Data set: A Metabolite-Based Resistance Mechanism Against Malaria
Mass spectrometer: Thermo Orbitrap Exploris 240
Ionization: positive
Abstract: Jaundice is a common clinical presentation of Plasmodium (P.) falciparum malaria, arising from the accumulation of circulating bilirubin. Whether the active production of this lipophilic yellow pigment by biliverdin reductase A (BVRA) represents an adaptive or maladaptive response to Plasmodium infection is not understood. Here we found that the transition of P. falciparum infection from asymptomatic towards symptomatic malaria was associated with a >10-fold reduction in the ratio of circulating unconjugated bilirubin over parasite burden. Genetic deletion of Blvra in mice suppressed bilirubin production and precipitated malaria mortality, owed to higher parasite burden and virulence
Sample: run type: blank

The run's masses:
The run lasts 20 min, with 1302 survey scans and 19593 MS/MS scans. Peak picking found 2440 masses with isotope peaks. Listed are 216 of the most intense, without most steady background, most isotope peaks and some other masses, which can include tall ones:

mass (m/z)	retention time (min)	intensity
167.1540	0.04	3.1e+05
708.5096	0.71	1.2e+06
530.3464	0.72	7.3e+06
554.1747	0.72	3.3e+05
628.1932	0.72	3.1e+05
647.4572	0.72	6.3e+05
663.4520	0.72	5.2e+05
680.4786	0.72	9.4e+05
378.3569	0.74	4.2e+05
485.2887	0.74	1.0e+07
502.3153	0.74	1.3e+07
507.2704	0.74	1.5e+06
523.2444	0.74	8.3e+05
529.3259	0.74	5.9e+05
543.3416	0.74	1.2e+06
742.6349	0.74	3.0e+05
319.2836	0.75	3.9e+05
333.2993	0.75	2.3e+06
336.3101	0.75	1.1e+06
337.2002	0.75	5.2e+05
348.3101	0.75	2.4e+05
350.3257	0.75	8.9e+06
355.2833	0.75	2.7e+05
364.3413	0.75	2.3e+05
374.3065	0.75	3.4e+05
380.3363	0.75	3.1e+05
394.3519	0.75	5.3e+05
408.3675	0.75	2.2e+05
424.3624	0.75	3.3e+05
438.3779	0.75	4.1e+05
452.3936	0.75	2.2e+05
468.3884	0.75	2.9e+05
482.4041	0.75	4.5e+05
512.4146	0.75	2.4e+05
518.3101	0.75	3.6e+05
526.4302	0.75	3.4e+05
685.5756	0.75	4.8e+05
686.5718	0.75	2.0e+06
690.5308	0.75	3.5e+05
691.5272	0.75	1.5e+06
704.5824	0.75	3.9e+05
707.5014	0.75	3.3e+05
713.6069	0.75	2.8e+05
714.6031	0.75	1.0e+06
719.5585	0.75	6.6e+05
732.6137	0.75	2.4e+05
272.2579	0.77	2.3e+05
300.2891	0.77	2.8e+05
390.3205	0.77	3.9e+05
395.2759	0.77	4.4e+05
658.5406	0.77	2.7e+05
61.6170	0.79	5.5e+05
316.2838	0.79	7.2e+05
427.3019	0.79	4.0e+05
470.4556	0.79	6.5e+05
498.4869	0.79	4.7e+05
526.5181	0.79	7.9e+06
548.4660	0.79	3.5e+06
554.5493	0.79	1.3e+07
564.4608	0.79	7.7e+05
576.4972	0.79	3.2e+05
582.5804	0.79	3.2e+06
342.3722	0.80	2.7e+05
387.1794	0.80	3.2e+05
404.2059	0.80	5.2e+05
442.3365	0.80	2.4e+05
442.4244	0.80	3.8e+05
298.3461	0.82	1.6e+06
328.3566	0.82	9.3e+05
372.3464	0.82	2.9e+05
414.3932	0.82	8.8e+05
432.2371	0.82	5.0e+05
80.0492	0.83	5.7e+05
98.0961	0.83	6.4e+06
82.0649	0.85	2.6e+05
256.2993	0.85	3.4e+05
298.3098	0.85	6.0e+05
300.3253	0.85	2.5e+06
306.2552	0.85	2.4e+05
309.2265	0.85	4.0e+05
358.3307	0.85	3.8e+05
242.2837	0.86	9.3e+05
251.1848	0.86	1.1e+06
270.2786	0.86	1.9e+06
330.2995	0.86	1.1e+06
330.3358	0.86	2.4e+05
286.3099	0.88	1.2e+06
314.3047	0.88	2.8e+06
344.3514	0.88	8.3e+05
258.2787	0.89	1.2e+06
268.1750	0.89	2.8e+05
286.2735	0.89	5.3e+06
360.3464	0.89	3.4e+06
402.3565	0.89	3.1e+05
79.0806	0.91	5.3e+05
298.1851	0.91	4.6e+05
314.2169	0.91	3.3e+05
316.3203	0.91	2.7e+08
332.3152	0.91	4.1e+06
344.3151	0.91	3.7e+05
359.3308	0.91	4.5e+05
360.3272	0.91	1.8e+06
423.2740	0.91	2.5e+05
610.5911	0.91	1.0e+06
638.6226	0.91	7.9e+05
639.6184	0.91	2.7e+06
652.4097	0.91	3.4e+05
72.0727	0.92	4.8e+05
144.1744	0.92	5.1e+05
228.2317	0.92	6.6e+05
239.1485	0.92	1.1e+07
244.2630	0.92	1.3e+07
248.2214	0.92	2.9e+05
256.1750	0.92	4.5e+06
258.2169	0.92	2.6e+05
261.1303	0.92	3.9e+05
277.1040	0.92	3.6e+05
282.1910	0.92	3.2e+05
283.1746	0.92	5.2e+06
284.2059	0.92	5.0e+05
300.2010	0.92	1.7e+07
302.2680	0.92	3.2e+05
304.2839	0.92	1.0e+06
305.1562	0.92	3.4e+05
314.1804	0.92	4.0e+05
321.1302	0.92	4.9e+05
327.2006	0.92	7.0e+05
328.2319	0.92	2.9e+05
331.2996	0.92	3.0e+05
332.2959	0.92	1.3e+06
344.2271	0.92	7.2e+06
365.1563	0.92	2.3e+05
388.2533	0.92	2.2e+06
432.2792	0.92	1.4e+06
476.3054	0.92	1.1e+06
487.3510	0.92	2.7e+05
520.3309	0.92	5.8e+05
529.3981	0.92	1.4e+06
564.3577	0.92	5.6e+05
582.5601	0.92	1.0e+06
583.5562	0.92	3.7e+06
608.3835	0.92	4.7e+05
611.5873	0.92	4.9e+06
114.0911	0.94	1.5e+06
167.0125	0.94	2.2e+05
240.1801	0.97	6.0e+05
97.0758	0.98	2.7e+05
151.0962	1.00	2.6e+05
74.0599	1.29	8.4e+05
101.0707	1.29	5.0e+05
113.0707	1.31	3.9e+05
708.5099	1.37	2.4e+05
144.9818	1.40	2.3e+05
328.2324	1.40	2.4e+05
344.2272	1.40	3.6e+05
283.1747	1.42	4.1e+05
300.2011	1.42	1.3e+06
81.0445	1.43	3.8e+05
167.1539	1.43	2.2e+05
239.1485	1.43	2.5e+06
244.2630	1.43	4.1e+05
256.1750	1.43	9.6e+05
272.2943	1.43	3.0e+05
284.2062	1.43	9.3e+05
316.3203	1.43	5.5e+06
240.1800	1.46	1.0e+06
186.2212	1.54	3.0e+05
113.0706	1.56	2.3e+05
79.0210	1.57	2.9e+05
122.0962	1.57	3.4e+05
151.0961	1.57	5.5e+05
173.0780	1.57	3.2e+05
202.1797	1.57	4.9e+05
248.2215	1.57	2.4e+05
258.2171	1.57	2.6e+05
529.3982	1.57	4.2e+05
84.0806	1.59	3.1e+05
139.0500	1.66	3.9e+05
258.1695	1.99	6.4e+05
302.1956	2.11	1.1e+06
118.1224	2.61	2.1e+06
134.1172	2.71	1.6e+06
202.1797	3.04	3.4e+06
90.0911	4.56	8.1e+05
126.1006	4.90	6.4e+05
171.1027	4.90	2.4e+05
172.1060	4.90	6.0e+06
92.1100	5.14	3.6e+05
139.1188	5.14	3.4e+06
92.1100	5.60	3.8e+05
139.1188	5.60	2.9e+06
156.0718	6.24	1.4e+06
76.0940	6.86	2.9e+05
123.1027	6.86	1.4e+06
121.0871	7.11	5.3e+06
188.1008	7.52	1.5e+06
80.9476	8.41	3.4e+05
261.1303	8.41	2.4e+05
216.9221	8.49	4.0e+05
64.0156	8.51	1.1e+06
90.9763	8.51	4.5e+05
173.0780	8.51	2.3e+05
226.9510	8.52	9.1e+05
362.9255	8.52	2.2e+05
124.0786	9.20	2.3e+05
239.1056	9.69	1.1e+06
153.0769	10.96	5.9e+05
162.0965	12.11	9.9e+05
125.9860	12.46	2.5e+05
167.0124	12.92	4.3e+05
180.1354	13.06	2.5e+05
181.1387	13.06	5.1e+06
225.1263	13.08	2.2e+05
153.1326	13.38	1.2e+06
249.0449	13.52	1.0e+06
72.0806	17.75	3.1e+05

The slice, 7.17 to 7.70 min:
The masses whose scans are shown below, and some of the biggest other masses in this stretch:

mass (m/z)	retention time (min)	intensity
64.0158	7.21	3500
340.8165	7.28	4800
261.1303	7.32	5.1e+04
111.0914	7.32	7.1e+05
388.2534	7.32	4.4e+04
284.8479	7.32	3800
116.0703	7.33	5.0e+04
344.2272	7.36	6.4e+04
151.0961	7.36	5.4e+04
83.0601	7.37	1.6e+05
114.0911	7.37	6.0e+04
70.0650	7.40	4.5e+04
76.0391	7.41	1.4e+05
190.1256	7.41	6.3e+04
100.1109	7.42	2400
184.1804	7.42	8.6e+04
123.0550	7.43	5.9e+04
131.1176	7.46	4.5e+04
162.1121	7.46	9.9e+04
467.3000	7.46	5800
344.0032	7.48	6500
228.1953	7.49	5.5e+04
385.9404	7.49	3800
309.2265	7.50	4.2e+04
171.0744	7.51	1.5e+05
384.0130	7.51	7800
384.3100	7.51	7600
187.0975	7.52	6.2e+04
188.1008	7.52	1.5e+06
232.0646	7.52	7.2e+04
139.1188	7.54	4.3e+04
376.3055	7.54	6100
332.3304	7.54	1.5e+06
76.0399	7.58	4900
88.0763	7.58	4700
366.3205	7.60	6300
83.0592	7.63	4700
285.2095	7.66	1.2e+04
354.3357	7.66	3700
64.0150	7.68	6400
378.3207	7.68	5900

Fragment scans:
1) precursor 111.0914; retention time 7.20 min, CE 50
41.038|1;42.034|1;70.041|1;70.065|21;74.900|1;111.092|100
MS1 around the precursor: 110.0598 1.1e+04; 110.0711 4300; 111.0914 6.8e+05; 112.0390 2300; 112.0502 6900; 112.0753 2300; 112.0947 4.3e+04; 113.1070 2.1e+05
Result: Ion formula C6H11N2+; adduct and structure open. Confidence 0.99.
Peaks: 111.092 precursor; 70.065 C4H8N+ (C2H3N lost); 42.034 C2H4N+ (C4H7N lost); 41.038 C3H5+ (C3H6N2 lost)

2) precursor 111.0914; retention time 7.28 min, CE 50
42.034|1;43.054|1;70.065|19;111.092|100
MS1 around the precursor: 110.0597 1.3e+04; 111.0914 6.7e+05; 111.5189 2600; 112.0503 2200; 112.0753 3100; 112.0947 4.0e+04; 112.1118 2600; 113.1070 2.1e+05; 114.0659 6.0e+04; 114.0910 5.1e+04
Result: Ion formula C6H11N2+; adduct and structure open. Confidence 0.99.
Peaks: 111.092 precursor; 70.065 C4H8N+ (C2H3N lost); 42.034 C2H4N+ (C4H7N lost)

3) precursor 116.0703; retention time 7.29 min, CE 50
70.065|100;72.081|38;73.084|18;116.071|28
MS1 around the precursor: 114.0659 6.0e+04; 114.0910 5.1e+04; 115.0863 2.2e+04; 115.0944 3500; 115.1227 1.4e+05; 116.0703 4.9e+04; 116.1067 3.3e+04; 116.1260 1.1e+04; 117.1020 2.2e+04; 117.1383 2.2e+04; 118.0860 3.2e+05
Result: Best structure, with high confidence: Proline, O=C(O)C1CCCN1 (C5H9NO2, [M+H]+). Confidence 0.95. Likely class: Carboxylic acids and derivatives.
Possible structures for C5H9NO2 [M+H]+ (probability): Proline, O=C(O)C1CCCN1 0.95; not listed 0.05
Peaks: 116.071 precursor; 72.081 C4H10N+ (CO2 lost); 70.065 C4H8N+ pyrrolinium (proline/pyrrolidine immonium)

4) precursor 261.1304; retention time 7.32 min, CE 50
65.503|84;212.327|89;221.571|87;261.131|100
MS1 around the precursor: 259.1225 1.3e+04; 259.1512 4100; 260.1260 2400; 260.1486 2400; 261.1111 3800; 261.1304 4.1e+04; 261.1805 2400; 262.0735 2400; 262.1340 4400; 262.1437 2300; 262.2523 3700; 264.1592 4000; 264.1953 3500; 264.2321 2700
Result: Ion formula C10H22NaO6+; adduct and structure open. This ion alone may not settle the call. Much of the strong signal is not assigned to this ion.

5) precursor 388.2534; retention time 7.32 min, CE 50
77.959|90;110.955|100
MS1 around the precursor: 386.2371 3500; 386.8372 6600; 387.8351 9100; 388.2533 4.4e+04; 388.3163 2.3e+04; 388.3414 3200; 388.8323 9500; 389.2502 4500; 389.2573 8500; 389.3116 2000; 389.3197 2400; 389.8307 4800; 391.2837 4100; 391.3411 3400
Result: Tentative composition C16H38NO9+. A better scan would help confirm this. Much of the strong signal is not assigned to this ion.

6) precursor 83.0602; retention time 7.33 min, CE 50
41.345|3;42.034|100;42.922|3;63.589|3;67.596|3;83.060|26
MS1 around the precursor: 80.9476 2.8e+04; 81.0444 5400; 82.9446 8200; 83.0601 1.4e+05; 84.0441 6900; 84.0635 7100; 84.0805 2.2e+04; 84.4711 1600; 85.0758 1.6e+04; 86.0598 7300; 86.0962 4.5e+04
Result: Ion formula C4H7N2+; adduct and structure open. A better scan would help confirm this. Confidence 0.97.
Peaks: 83.060 precursor; 42.034 C2H4N+ (C2H3N lost)

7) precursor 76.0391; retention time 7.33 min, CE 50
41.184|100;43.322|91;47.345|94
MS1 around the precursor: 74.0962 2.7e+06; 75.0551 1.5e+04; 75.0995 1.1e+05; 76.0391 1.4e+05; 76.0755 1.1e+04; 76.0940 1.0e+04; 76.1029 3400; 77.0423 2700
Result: Tentative composition C2H6NO2+. A better scan would help confirm this. Much of the strong signal is not assigned to this ion.

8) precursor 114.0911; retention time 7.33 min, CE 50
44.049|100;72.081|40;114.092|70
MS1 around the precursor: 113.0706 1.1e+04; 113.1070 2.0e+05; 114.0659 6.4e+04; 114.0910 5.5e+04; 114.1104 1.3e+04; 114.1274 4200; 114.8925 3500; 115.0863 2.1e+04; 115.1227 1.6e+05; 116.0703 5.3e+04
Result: Ion formula C6H12NO+; adduct and structure open. Confidence 0.96.
Peaks: 114.092 precursor; 72.081 C4H10N+ (C2H2O lost); 44.049 C2H6N+ (C4H6O lost)

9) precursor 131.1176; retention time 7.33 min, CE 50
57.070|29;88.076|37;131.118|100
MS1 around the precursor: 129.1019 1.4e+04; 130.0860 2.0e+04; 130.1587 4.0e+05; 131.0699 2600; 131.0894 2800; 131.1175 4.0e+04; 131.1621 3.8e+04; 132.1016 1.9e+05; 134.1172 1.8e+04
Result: Ion C6H15N2O+, likely [M+H]+ of C6H14N2O; structure open. Confidence 0.85. The spectrum may be mixed.
Peaks: 131.118 precursor; 88.076 C4H10NO+ (C2H5N lost); 57.070 C4H9+ (C2H6N2O lost)

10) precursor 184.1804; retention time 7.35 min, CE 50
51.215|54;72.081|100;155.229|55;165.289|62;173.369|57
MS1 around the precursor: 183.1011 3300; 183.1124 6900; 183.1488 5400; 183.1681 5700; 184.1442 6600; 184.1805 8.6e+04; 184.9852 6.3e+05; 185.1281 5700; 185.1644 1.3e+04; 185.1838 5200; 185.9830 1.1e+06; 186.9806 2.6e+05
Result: Ion formula C10H22N3+; adduct and structure open. A better scan would help confirm this. Much of the strong signal is not assigned to this ion.

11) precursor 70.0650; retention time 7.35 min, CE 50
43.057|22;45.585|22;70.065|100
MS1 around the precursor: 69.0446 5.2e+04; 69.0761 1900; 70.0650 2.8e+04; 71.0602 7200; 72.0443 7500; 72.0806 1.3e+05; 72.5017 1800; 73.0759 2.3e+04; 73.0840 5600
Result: Ion formula C4H8N+; adduct and structure open. A better scan would help confirm this.

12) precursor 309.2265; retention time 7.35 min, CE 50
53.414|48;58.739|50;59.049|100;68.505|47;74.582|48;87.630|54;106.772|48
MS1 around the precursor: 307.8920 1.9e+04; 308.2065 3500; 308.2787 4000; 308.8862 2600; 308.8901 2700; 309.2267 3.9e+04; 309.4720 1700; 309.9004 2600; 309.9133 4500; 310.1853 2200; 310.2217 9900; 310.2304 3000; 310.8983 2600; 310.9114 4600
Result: Tentative composition C15H33O6+. A better scan would help confirm this. Much of the strong signal is not assigned to this ion.

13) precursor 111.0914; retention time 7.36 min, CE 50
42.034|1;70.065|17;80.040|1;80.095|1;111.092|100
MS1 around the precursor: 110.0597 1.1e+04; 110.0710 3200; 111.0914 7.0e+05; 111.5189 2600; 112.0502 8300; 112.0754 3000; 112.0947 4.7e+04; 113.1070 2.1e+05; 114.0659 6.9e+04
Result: Ion formula C6H11N2+; adduct and structure open. Confidence 0.99.
Peaks: 111.092 precursor; 70.065 C4H8N+ (C2H3N lost); 42.034 C2H4N+ (C4H7N lost)

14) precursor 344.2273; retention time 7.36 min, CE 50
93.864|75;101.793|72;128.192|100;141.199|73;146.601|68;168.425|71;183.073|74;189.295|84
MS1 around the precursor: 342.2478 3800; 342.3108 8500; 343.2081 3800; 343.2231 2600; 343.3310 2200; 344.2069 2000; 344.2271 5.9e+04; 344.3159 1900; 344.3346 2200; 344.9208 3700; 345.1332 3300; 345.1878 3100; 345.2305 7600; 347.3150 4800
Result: Tentative composition C14H34NO8+. A better scan would help confirm this. Much of the strong signal is not assigned to this ion.

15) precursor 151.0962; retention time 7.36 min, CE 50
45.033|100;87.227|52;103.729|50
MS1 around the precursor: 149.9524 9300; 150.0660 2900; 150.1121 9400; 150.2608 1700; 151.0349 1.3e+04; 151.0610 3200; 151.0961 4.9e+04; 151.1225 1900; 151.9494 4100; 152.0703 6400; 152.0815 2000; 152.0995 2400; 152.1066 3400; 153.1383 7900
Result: Ion formula C6H15O4+; adduct and structure open. A better scan would help confirm this. Much of the strong signal is not assigned to this ion.

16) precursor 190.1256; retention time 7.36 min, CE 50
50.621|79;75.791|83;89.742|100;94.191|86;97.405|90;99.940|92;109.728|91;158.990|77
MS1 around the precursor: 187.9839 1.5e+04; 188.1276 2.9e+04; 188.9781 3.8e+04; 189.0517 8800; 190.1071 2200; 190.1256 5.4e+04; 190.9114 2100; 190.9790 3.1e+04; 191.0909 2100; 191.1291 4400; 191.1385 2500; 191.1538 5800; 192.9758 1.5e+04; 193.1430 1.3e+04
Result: Ion formula C9H20NOS+; adduct and structure open. A better scan would help confirm this. Much of the strong signal is not assigned to this ion.

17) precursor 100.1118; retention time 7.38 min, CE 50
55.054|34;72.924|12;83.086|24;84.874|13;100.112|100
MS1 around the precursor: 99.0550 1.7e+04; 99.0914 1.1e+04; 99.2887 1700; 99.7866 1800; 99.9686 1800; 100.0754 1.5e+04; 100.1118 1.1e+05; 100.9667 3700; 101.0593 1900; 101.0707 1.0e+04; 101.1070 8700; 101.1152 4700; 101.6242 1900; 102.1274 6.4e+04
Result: Ion formula C6H14N+; adduct and structure open. Confidence 1.00.
Peaks: 100.112 precursor; 83.086 C6H11+ (NH3 lost); 55.054 C4H7+ (C2H7N lost)

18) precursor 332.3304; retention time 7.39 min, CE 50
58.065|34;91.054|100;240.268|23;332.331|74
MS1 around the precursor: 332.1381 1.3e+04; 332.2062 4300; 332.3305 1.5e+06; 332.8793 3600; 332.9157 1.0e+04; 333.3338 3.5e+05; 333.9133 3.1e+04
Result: Ion formula C23H42N+; adduct and structure open. Confidence 1.00. Likely class: Benzene and substituted derivatives.
Peaks: 332.331 precursor; 240.268 C16H34N+ (C7H8 lost); 91.054 C7H7+; 58.065 C3H8N+

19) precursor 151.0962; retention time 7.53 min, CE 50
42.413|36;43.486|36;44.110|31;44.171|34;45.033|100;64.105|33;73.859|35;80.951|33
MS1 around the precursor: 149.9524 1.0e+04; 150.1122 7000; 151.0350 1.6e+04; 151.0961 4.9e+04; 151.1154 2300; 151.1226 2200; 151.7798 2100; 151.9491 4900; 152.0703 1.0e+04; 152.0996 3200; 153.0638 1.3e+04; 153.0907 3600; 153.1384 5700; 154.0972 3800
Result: Ion formula C6H15O4+; adduct and structure open. Much of the strong signal is not assigned to this ion.

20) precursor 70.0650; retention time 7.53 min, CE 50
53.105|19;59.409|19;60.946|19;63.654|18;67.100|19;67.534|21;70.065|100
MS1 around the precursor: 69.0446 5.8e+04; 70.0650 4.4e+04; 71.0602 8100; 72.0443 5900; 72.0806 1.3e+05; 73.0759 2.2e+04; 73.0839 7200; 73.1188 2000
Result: Ion formula C4H8N+; adduct and structure open. This ion alone may not settle the call. Much of the strong signal is not assigned to this ion.

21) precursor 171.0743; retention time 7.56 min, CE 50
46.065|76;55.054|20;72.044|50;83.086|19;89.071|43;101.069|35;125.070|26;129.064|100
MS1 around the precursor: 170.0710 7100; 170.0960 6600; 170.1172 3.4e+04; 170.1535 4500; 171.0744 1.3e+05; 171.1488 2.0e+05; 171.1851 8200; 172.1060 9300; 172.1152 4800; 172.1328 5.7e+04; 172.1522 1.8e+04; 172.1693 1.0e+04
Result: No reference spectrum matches. No confident formula. Losses from the precursor: C2H2O to 129.064. The spectrum may be mixed.

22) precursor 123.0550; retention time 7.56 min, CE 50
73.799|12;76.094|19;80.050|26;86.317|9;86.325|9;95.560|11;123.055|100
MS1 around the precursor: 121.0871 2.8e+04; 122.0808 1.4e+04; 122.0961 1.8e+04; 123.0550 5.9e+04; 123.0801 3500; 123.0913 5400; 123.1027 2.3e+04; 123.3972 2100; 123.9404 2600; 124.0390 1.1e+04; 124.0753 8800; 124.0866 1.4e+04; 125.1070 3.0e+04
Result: Ion formula C6H7N2O+; adduct and structure open. A better scan would help confirm this.

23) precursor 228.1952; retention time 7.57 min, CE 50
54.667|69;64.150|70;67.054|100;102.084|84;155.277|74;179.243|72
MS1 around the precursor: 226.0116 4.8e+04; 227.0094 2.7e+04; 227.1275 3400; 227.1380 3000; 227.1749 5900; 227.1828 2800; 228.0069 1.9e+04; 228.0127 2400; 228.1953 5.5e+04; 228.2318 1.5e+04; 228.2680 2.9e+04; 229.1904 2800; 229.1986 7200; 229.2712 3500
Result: Ion formula C13H26NO2+; adduct and structure open. A better scan would help confirm this. Much of the strong signal is not assigned to this ion. The spectrum may be mixed.

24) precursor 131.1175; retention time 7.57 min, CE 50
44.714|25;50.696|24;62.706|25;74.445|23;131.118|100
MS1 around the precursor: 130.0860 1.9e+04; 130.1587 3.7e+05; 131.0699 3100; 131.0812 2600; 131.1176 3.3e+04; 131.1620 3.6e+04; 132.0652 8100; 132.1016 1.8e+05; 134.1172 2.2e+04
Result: Tentative composition C6H15N2O+. A better scan would help confirm this. The spectrum may be mixed.

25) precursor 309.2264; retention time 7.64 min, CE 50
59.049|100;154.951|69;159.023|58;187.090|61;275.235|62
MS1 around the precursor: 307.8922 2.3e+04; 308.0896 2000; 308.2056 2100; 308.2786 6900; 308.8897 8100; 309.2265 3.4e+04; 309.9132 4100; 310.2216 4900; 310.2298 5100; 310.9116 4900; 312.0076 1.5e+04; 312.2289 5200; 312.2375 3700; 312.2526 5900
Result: Tentative composition C15H33O6+. A better scan would help confirm this. Much of the strong signal is not assigned to this ion.

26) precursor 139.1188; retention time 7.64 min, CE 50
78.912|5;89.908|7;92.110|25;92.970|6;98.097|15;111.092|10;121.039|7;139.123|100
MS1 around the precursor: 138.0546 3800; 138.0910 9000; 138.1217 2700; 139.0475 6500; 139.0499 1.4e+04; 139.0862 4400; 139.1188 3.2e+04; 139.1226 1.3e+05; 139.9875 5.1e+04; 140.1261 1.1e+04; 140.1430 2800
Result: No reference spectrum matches. No confident formula. The spectrum may be mixed.

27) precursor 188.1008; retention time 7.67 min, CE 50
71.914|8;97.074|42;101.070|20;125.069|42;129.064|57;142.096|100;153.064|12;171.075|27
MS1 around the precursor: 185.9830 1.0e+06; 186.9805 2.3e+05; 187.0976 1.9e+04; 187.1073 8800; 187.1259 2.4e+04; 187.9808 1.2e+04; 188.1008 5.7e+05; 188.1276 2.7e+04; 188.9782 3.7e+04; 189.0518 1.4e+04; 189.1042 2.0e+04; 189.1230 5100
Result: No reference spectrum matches. No confident formula. Losses from the precursor: NH3 to 171.075, H2O + NH3 to 153.064, CH2O2 to 142.096.

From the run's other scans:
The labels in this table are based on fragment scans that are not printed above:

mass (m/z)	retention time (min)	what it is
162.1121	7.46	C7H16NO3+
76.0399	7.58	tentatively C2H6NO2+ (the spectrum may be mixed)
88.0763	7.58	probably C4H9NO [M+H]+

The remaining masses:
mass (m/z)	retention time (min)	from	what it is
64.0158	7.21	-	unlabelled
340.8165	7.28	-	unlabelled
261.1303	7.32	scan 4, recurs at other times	probably C10H22NaO6+ (the spectrum may be mixed) (perhaps background, or a peak's tail)
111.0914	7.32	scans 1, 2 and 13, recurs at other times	C6H11N2+ (perhaps background, or a peak's tail)
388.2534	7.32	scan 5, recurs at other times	tentatively C16H38NO9+ (the spectrum may be mixed) (perhaps background, or a peak's tail)
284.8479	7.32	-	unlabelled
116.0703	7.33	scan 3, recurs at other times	Proline, C5H9NO2 [M+H]+ (perhaps background, or a peak's tail)
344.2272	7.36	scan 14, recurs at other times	tentatively C14H34NO8+ (the spectrum may be mixed) (perhaps background, or a peak's tail)
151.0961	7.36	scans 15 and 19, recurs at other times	probably C6H15O4+ (the spectrum may be mixed) (perhaps background, or a peak's tail)
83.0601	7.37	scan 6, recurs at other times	probably C4H7N2+ (perhaps background, or a peak's tail)
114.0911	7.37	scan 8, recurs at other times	C6H12NO+ (perhaps background, or a peak's tail)
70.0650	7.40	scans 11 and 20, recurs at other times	probably C4H8N+ (perhaps background, or a peak's tail)
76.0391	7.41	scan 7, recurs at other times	tentatively C2H6NO2+ (the spectrum may be mixed) (perhaps background, or a peak's tail)
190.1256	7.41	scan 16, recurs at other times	probably C9H20NOS+ (the spectrum may be mixed) (perhaps background, or a peak's tail)
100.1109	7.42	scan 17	C6H14N+
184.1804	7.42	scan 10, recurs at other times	probably C10H22N3+ (the spectrum may be mixed) (perhaps background, or a peak's tail)
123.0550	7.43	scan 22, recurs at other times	probably C6H7N2O+ (perhaps background, or a peak's tail)
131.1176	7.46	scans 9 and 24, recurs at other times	probably C6H14N2O [M+H]+ (the spectrum may be mixed) (perhaps background, or a peak's tail)
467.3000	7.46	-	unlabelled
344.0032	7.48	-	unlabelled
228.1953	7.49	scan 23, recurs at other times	probably C13H26NO2+ (the spectrum may be mixed) (perhaps background, or a peak's tail)
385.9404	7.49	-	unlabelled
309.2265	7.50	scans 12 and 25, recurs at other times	tentatively C15H33O6+ (the spectrum may be mixed) (perhaps background, or a peak's tail)
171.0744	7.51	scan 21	unlabelled
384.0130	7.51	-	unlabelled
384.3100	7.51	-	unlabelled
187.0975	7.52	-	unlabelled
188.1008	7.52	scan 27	unlabelled
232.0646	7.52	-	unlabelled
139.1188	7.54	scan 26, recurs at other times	unlabelled (perhaps background, or a peak's tail)
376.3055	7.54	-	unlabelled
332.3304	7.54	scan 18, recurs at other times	C23H42N+ (perhaps background, or a peak's tail)
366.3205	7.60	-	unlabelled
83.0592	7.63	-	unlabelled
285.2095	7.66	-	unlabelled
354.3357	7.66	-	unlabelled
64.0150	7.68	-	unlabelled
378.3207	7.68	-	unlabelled